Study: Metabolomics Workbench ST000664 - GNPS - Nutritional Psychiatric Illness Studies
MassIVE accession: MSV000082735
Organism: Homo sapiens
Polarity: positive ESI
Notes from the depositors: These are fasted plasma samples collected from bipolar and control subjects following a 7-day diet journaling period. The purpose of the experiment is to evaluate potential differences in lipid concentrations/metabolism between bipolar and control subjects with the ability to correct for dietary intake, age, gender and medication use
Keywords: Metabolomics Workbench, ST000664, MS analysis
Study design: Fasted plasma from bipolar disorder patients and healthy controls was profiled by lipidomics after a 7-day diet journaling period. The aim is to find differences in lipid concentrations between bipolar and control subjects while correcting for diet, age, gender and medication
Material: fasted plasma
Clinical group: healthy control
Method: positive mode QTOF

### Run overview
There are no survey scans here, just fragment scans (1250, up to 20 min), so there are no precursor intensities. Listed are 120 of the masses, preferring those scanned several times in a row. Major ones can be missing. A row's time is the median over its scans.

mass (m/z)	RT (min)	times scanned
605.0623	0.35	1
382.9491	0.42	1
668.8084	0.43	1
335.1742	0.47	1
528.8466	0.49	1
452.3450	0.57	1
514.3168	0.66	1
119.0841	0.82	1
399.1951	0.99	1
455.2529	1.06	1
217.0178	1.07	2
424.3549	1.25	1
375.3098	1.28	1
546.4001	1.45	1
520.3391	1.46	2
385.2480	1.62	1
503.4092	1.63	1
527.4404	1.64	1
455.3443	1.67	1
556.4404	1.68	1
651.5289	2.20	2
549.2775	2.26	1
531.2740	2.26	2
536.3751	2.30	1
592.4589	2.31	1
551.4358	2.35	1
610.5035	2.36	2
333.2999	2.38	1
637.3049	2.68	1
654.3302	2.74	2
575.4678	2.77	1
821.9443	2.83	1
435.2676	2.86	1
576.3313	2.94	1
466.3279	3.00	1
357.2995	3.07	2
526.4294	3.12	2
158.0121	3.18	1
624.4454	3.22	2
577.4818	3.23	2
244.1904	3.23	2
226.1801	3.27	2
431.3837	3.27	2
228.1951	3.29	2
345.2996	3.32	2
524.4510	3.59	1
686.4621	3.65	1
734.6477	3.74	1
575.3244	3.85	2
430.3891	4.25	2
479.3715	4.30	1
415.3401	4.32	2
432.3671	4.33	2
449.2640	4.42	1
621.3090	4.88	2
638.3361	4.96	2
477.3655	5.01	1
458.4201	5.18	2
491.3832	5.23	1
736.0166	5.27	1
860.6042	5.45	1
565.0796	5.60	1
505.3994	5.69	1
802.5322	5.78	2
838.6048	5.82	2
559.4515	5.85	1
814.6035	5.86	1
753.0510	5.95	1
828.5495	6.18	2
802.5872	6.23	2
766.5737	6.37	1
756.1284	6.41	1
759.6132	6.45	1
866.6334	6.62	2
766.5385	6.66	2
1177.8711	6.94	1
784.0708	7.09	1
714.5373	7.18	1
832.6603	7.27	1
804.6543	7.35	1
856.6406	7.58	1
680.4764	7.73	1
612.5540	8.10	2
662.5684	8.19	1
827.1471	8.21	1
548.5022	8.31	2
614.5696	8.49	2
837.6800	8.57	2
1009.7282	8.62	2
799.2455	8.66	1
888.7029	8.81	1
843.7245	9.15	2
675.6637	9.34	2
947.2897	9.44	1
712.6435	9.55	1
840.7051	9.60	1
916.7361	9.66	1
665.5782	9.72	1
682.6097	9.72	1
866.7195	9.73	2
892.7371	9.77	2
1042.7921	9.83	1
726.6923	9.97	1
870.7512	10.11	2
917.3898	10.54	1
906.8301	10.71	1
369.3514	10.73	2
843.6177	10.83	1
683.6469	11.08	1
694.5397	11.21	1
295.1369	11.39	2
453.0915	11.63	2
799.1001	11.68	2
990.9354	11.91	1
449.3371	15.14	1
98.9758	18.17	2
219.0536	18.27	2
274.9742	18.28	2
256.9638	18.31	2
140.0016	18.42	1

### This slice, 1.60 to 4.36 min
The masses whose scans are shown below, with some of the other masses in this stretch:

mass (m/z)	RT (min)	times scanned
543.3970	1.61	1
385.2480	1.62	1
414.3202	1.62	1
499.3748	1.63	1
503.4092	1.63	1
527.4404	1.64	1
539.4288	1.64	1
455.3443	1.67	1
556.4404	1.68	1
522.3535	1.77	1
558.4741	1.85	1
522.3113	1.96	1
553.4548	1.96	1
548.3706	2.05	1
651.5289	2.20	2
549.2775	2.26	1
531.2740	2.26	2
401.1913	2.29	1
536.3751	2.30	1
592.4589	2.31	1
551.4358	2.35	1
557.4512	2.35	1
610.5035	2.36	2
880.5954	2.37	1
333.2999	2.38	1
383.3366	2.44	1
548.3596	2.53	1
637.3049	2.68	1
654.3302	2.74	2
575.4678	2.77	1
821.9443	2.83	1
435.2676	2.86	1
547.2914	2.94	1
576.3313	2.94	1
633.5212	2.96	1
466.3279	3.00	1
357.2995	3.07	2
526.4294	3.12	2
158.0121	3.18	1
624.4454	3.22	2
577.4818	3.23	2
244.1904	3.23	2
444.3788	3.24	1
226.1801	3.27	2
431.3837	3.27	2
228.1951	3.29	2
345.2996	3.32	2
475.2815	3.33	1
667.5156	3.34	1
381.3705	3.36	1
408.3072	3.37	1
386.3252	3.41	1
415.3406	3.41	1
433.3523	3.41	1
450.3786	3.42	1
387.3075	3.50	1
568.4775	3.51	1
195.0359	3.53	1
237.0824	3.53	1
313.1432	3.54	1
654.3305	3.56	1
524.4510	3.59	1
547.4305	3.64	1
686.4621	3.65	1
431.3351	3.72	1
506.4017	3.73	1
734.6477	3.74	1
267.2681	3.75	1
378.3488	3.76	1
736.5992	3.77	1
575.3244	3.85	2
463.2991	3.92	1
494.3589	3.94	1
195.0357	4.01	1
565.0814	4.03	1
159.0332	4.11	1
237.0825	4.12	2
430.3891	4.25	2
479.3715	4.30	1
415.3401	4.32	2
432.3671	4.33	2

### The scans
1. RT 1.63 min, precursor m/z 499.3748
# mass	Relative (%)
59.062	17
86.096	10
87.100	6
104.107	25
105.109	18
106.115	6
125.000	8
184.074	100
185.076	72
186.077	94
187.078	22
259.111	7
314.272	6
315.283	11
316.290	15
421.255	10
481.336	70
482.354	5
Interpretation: Small ions: 104.107 C5H14NO+, 86.096 C5H12N+.

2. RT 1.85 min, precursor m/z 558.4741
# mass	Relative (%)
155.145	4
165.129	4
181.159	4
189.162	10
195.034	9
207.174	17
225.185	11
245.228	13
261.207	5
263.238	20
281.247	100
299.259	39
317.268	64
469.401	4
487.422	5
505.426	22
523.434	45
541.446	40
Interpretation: Best ion formula, uncertain: C32H64NO6+. Estimated probability 0.89.
Fragment ions:
  207.174: C14H23O+
  225.185: C14H25O2+
  245.228: C18H29+
  261.207: C14H29O4+
  263.238: C18H31O+
  281.247: C18H33O2+
  299.259: C18H35O3+
  317.268: C18H37O4+
  505.426: C32H57O4+ (2 H2O + NH3 lost)
  523.434: C32H59O5+ (H2O + NH3 lost)
  541.446: C32H61O6+ (NH3 lost)

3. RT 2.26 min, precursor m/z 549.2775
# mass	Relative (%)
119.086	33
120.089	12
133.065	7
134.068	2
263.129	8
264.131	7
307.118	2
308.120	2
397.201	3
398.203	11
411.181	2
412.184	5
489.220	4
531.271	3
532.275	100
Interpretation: Formula candidates: C26H42N2NaO9+ 0.21; C28H41N2O9+ 0.18. Small ions: 119.086 C9H11+.

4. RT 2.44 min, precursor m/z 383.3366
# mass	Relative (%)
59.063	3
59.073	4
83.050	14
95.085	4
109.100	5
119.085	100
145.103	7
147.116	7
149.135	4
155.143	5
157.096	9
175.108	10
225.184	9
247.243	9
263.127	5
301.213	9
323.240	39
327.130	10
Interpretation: Small ions: 119.085 C9H11+, 83.050 C5H7O+.

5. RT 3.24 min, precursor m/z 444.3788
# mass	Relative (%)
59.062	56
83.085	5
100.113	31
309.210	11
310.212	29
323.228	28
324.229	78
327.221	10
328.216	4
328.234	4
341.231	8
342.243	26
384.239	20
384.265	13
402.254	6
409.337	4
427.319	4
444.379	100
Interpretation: Small ions: 100.113 C6H14N+, 83.085 C6H11+.

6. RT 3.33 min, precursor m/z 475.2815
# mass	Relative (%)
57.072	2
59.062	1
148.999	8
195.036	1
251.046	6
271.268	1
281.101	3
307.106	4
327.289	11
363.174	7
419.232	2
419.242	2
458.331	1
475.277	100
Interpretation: Best ion formula, uncertain: C22H45NaO7P+. This ion alone may not settle the call.

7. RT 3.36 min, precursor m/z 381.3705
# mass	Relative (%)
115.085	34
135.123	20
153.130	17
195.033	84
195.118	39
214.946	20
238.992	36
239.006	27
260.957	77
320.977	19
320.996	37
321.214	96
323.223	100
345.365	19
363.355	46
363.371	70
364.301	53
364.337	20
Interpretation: Best ion formula, uncertain: C25H49O2+. A better scan would help confirm this.

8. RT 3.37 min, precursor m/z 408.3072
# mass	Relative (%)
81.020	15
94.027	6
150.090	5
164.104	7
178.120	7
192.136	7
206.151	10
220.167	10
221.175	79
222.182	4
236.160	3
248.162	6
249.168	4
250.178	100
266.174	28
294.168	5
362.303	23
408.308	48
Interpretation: Best ion formula, uncertain: C24H42NO4+. A better scan would help confirm this. Estimated probability 0.77.
Fragment ions:
  221.175: C11H25O4+
  266.174: C15H24NO3+
  294.168: C16H24NO4+
  362.303: C23H40NO2+ (CH2O2 lost)
  408.308: C24H42NO4+ (precursor)

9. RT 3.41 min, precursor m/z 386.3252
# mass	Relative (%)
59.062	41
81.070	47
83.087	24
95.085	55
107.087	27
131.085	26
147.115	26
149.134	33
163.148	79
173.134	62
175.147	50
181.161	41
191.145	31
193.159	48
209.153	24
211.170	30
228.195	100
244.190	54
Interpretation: Formula candidates: C22H44NO4+ 0.80. Under C22H44NO4+: fragments: 244.190 C13H26NO3+, 228.195 C13H26NO2+, 211.170 C13H23O2+, 209.153 C13H21O2+, 193.159 C13H21O+, 175.147 C13H19+, 173.134 C13H17+, 163.148 C12H19+, 149.134 C11H17+, 131.085 C10H11+, 107.087 C8H11+, 95.085 C7H11+, 81.070 C6H9+.

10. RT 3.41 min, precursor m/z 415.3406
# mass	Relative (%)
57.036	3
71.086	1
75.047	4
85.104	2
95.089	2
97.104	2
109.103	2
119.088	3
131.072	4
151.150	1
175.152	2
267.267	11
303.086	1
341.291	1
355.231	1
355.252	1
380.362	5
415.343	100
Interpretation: Best ion formula, uncertain: C24H47O5+. A better scan would help confirm this.

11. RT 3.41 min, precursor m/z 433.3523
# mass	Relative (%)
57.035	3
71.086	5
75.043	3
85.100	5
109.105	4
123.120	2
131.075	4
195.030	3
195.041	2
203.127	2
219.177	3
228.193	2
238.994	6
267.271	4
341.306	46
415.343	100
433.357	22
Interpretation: [M+H]+ of C24H48O6; a weak lead is 3-(2,3-Dihydroxypropoxy)-2-hydroxypropyl stearate, CCCCCCCCCCCCCCCCCC(=O)OCC(O)COCC(O)CO or something close to it. Estimated probability 0.62. Class: Glycerolipids.
Fragment ions:
  71.086: C5H11+
  85.100: C6H13+
  341.306: C21H41O3+ (C3H8O3 lost)
  415.343: C24H47O5+ (H2O lost)
  433.357: C24H49O6+ (precursor)

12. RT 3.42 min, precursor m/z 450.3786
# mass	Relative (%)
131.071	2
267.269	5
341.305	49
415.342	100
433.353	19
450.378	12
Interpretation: Appears at about the same time as scan 11, and together they fit one molecule, C24H48O6, as [M+H]+ there and [M+NH4]+ here. [M+NH4]+ of C24H48O6; a weak lead is 3-(2,3-Dihydroxypropoxy)-2-hydroxypropyl stearate, CCCCCCCCCCCCCCCCCC(=O)OCC(O)COCC(O)CO or something close to it. Estimated probability 0.65. Class: Glycerolipids.
Fragment ions:
  341.305: C21H41O3+
  415.342: C24H47O5+ (H2O + NH3 lost)
  433.353: C24H49O6+ (NH3 lost)
  450.378: C24H52NO6+ (precursor)

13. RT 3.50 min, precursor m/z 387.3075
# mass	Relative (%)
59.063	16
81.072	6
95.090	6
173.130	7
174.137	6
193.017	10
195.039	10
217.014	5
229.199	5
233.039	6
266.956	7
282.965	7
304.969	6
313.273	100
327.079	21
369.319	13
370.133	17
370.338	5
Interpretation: C22H43O5+; most likely C22H42O5 as [M+H]+. No structure assigned. Estimated probability 0.80. Class: Glycerolipids. A better scan would help confirm this.
Fragment ions:
  313.273: C19H37O3+ (C3H6O2 lost)

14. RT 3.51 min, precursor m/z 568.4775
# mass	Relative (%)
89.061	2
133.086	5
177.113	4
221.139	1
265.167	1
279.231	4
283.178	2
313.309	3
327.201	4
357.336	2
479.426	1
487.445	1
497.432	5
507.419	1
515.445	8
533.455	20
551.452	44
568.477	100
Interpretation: Best ion formula, uncertain: C30H66NO8+. The call may need more than this one scan. Estimated probability 0.67.
Ranked candidates for C30H62O8 [M+NH4]+:
  CCCCCCCCCCCCCCCCOCCOCCOCCOCCOCCOCCOCCO, p=30%
  something else, p=70%
Fragment ions:
  279.231: C18H31O2+
  327.201: C14H31O8+
  551.452: C30H63O8+ (NH3 lost)
  568.477: C30H66NO8+ (precursor)

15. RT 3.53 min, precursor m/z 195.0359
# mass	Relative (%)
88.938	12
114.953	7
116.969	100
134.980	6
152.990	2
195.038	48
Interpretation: Likely inorganic or metal-containing ion. Estimated probability 0.80.

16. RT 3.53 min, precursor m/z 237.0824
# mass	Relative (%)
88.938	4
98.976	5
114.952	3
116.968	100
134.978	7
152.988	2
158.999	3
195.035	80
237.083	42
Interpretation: Likely inorganic or metal-containing ion. Estimated probability 0.93.

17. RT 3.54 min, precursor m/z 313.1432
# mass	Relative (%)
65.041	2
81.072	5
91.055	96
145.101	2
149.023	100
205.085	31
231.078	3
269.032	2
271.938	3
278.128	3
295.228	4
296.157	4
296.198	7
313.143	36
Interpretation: [M+H]+ of C19H20O4; probably Benzyl butyl phthalate, CCCCOC(=O)c1ccccc1C(=O)OCc1ccccc1 or a near isomer. Estimated probability 0.80. Class: Benzene and substituted derivatives.
Ranked candidates for C19H20O4 [M+H]+:
  Benzyl butyl phthalate, CCCCOC(=O)c1ccccc1C(=O)OCc1ccccc1, p=46%
  something else, p=54%
Fragment ions:
  91.055: C7H7+
  149.023: C8H5O3+
  205.085: C12H13O3+
  313.143: C19H21O4+ (precursor)

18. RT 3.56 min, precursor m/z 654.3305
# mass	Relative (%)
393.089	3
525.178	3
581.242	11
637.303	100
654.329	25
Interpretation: Tentatively CC(C)(C)c1ccc(OP2(=O)OCC3(CO2)COP(=O)(Oc2ccc(C(C)(C)C)cc2C(C)(C)C)OC3)c(C(C)(C)C)c1 (C33H50O8P2, [M+NH4]+). A better scan would help confirm this. Estimated probability 0.56.
Ranked candidates for C33H50O8P2 [M+NH4]+:
  CC(C)(C)c1ccc(OP2(=O)OCC3(CO2)COP(=O)(Oc2ccc(C(C)(C)C)cc2C(C)(C)C)OC3)c(C(C)(C)C)c1, p=56%
  something else, p=44%
Fragment ions:
  581.242: C29H43O8P2+ (C4H11N lost)
  637.303: C33H51O8P2+ (NH3 lost)
  654.329: C33H54NO8P2+ (precursor)

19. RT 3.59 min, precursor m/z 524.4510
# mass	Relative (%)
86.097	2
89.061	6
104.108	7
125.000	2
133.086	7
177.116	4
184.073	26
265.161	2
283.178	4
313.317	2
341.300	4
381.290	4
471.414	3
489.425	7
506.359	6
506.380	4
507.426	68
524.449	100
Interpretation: Mass differences fit NH3 to 507.426. Small ions: 104.108 C5H14NO+, 89.061 C4H9O2+.

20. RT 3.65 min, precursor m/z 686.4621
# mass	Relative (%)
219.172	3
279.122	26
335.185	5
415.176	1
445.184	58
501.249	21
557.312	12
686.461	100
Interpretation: C40H64NO8+; most likely C40H60O8 as [M+NH4]+. No structure assigned. Estimated probability 0.77.
Ranked candidates for C40H60O8 [M+NH4]+:
  CC(C)(C)c1cc(CCC(=O)OCC2(COC(=O)CCc3cc(C(C)(C)C)c(O)c(C(C)(C)C)c3)COCOC2)cc(C(C)(C)C)c1O (in silico), p=17%
  something else, p=83%
Fragment ions:
  279.122: C15H19O5+
  335.185: C19H27O5+
  445.184: C24H29O8+
  501.249: C28H37O8+
  557.312: C32H45O8+
  686.461: C40H64NO8+ (precursor)

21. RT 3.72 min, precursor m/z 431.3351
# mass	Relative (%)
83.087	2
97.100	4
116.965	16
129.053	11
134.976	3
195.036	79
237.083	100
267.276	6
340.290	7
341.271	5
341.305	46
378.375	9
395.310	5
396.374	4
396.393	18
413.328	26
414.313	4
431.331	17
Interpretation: Best ion formula, uncertain: C24H47O6+. Much of the strong signal is not assigned to this ion.

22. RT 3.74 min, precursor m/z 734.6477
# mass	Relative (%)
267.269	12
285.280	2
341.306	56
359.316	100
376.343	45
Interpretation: C42H88NO8+; most likely C21H42O4 as [2M+NH4]+. No structure assigned. This ion alone may not settle the call. Estimated probability 0.71.
Fragment ions:
  267.269: C18H35O+
  341.306: C21H41O3+
  359.316: C21H43O4+
  376.343: C21H46NO4+

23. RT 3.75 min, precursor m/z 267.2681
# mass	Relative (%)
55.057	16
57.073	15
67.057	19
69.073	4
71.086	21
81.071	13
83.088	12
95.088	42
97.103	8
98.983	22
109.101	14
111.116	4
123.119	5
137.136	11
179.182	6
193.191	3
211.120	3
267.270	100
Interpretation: Composition C18H35O+; not identified further. A better scan would help confirm this.

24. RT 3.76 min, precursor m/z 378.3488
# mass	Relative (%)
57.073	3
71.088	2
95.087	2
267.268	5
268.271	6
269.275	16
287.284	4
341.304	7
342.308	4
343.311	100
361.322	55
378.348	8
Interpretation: Formula candidates: C23H44N3O+ 0.69. The first would be C23H43N3O as [M+H]+. Under C23H44N3O+: fragment formulas: 361.322 C23H41N2O+, 343.311 C23H39N2+, 267.268 C18H35O+.

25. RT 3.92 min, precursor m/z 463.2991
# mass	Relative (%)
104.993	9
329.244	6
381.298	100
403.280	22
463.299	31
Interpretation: Formula candidates: C22H43N2O8+ 0.24. Mass differences fit C2H4O2 to 403.280.

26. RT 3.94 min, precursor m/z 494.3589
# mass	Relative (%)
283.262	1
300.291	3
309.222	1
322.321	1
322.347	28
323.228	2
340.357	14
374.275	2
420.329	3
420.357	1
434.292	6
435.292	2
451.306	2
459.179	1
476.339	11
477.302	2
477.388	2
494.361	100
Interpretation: Probably LPE O-20:1, C25H52NO6P, as [M+H]+. A better scan would help confirm this. Estimated probability 0.78.
Fragment ions:
  283.262: C18H35O2+
  300.291: C18H38NO2+
  322.347: C22H44N+
  340.357: C22H46NO+
  420.357: C23H51NO3P+ (C2H2O3 lost)
  494.361: C25H53NO6P+ (precursor)

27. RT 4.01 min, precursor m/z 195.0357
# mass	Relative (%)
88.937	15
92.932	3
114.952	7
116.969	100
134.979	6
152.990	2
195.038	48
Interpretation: Likely inorganic or metal-containing ion. Estimated probability 0.80.

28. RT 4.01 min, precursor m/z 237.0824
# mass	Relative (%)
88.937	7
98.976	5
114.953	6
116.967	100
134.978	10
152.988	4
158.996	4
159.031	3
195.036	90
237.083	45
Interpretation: Likely inorganic or metal-containing ion. Estimated probability 0.93.

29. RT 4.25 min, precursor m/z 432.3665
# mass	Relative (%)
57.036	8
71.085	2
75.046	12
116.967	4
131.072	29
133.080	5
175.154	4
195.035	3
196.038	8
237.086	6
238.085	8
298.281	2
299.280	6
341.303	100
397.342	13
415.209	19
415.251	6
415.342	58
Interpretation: Composition C24H50NO5+; not identified further. Estimated probability 0.99.
Fragment ions:
  341.303: C21H41O3+ (C3H9NO2 lost)
  415.342: C24H47O5+ (NH3 lost)

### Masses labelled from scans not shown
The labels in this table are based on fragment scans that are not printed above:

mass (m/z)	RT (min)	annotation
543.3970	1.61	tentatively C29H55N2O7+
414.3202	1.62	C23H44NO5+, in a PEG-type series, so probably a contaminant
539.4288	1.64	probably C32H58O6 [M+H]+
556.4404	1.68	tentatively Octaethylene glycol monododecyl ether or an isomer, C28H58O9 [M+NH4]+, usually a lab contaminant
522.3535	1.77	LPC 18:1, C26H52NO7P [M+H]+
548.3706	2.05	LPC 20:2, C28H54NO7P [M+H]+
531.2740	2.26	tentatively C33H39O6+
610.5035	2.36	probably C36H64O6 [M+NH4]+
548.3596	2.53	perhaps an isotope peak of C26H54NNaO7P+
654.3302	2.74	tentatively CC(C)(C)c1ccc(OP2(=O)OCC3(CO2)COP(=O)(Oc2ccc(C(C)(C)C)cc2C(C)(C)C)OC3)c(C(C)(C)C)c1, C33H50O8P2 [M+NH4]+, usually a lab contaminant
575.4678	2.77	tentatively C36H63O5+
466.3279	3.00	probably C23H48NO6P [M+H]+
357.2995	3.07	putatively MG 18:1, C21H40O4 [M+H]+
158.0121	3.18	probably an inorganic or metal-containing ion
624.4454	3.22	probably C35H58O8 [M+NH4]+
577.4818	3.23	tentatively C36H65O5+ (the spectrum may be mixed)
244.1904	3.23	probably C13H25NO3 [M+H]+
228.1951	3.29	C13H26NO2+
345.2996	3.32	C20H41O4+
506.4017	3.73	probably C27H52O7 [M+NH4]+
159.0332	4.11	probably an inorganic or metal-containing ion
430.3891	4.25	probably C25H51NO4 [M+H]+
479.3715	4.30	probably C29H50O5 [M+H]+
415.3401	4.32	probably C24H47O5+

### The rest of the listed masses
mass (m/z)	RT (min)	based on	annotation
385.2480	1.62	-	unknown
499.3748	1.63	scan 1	unknown
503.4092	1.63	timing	probably [M+H-2H2O]+ of the molecule that gives 539.4288 (C32H58O6)
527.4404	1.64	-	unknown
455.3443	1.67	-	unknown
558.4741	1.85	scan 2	tentatively C32H64NO6+
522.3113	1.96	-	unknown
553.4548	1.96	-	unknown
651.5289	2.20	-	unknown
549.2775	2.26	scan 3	unknown
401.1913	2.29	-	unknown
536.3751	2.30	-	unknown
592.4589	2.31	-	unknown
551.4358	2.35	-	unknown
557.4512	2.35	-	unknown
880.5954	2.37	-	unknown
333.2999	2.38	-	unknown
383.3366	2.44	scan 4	unknown
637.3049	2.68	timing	probably [M+H]+ of the molecule that gives 654.3302 (C33H50O8P2), usually a lab contaminant
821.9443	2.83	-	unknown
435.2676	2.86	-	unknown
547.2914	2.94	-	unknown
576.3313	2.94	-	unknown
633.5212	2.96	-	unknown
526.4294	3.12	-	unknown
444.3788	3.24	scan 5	unknown
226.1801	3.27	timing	probably [M+H-H2O]+ of the molecule that gives 244.1904 (C13H25NO3)
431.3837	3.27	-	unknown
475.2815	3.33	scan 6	tentatively C22H45NaO7P+
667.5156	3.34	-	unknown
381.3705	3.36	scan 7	tentatively C25H49O2+
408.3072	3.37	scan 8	tentatively C24H42NO4+
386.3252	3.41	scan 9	unknown
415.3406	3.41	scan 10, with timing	probably [M+H-H2O]+ of the molecule that gives 433.3523 (C24H48O6), usually a lab contaminant
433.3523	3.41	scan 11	tentatively 3-(2,3-Dihydroxypropoxy)-2-hydroxypropyl stearate or an isomer, C24H48O6 [M+H]+, usually a lab contaminant
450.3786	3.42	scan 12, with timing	probably [M+NH4]+ of the molecule that gives 433.3523 (C24H48O6), usually a lab contaminant
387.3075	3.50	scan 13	probably C22H42O5 [M+H]+
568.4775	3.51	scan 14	tentatively C30H66NO8+
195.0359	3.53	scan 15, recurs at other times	probably an inorganic or metal-containing ion (perhaps background, or a peak's tail)
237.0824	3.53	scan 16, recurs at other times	probably an inorganic or metal-containing ion (perhaps background, or a peak's tail)
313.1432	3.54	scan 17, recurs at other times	likely Benzyl butyl phthalate or an isomer, C19H20O4 [M+H]+, usually a lab contaminant (perhaps background, or a peak's tail)
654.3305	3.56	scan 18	tentatively CC(C)(C)c1ccc(OP2(=O)OCC3(CO2)COP(=O)(Oc2ccc(C(C)(C)C)cc2C(C)(C)C)OC3)c(C(C)(C)C)c1, C33H50O8P2 [M+NH4]+, usually a lab contaminant
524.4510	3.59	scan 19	unknown
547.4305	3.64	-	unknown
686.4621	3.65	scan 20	probably C40H60O8 [M+NH4]+
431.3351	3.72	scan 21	tentatively C24H47O6+ (the spectrum may be mixed)
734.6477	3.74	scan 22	probably C21H42O4 [2M+NH4]+
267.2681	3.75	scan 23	probably C18H35O+
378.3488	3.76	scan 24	unknown
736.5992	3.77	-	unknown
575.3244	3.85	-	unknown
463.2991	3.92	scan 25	unknown
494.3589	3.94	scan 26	likely LPE O-20:1, C25H52NO6P [M+H]+
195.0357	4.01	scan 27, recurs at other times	probably an inorganic or metal-containing ion (perhaps background, or a peak's tail)
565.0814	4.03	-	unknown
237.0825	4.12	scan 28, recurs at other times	probably an inorganic or metal-containing ion (perhaps background, or a peak's tail)
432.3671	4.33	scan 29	C24H50NO5+

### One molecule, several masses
- At 1.64 min, 2 masses probably come from one molecule, C32H58O6: 539.4288 [M+H]+ and 503.4092 [M+H-2H2O]+.
- At 2.74 min, 2 masses probably come from one molecule, tentatively CC(C)(C)c1ccc(OP2(=O)OCC3(CO2)COP(=O)(Oc2ccc(C(C)(C)C)cc2C(C)(C)C)OC3)c(C(C)(C)C)c1 (C33H50O8P2), usually a lab contaminant: 654.3302 [M+NH4]+ and 637.3049 [M+H]+.
- At 3.23 min, 2 masses probably come from one molecule, C13H25NO3: 244.1904 [M+H]+ and 226.1801 [M+H-H2O]+.
- At 3.41 min, 3 masses probably come from one molecule, tentatively 3-(2,3-Dihydroxypropoxy)-2-hydroxypropyl stearate or an isomer (C24H48O6), usually a lab contaminant: 433.3523 [M+H]+, 450.3786 [M+NH4]+ and 415.3406 [M+H-H2O]+.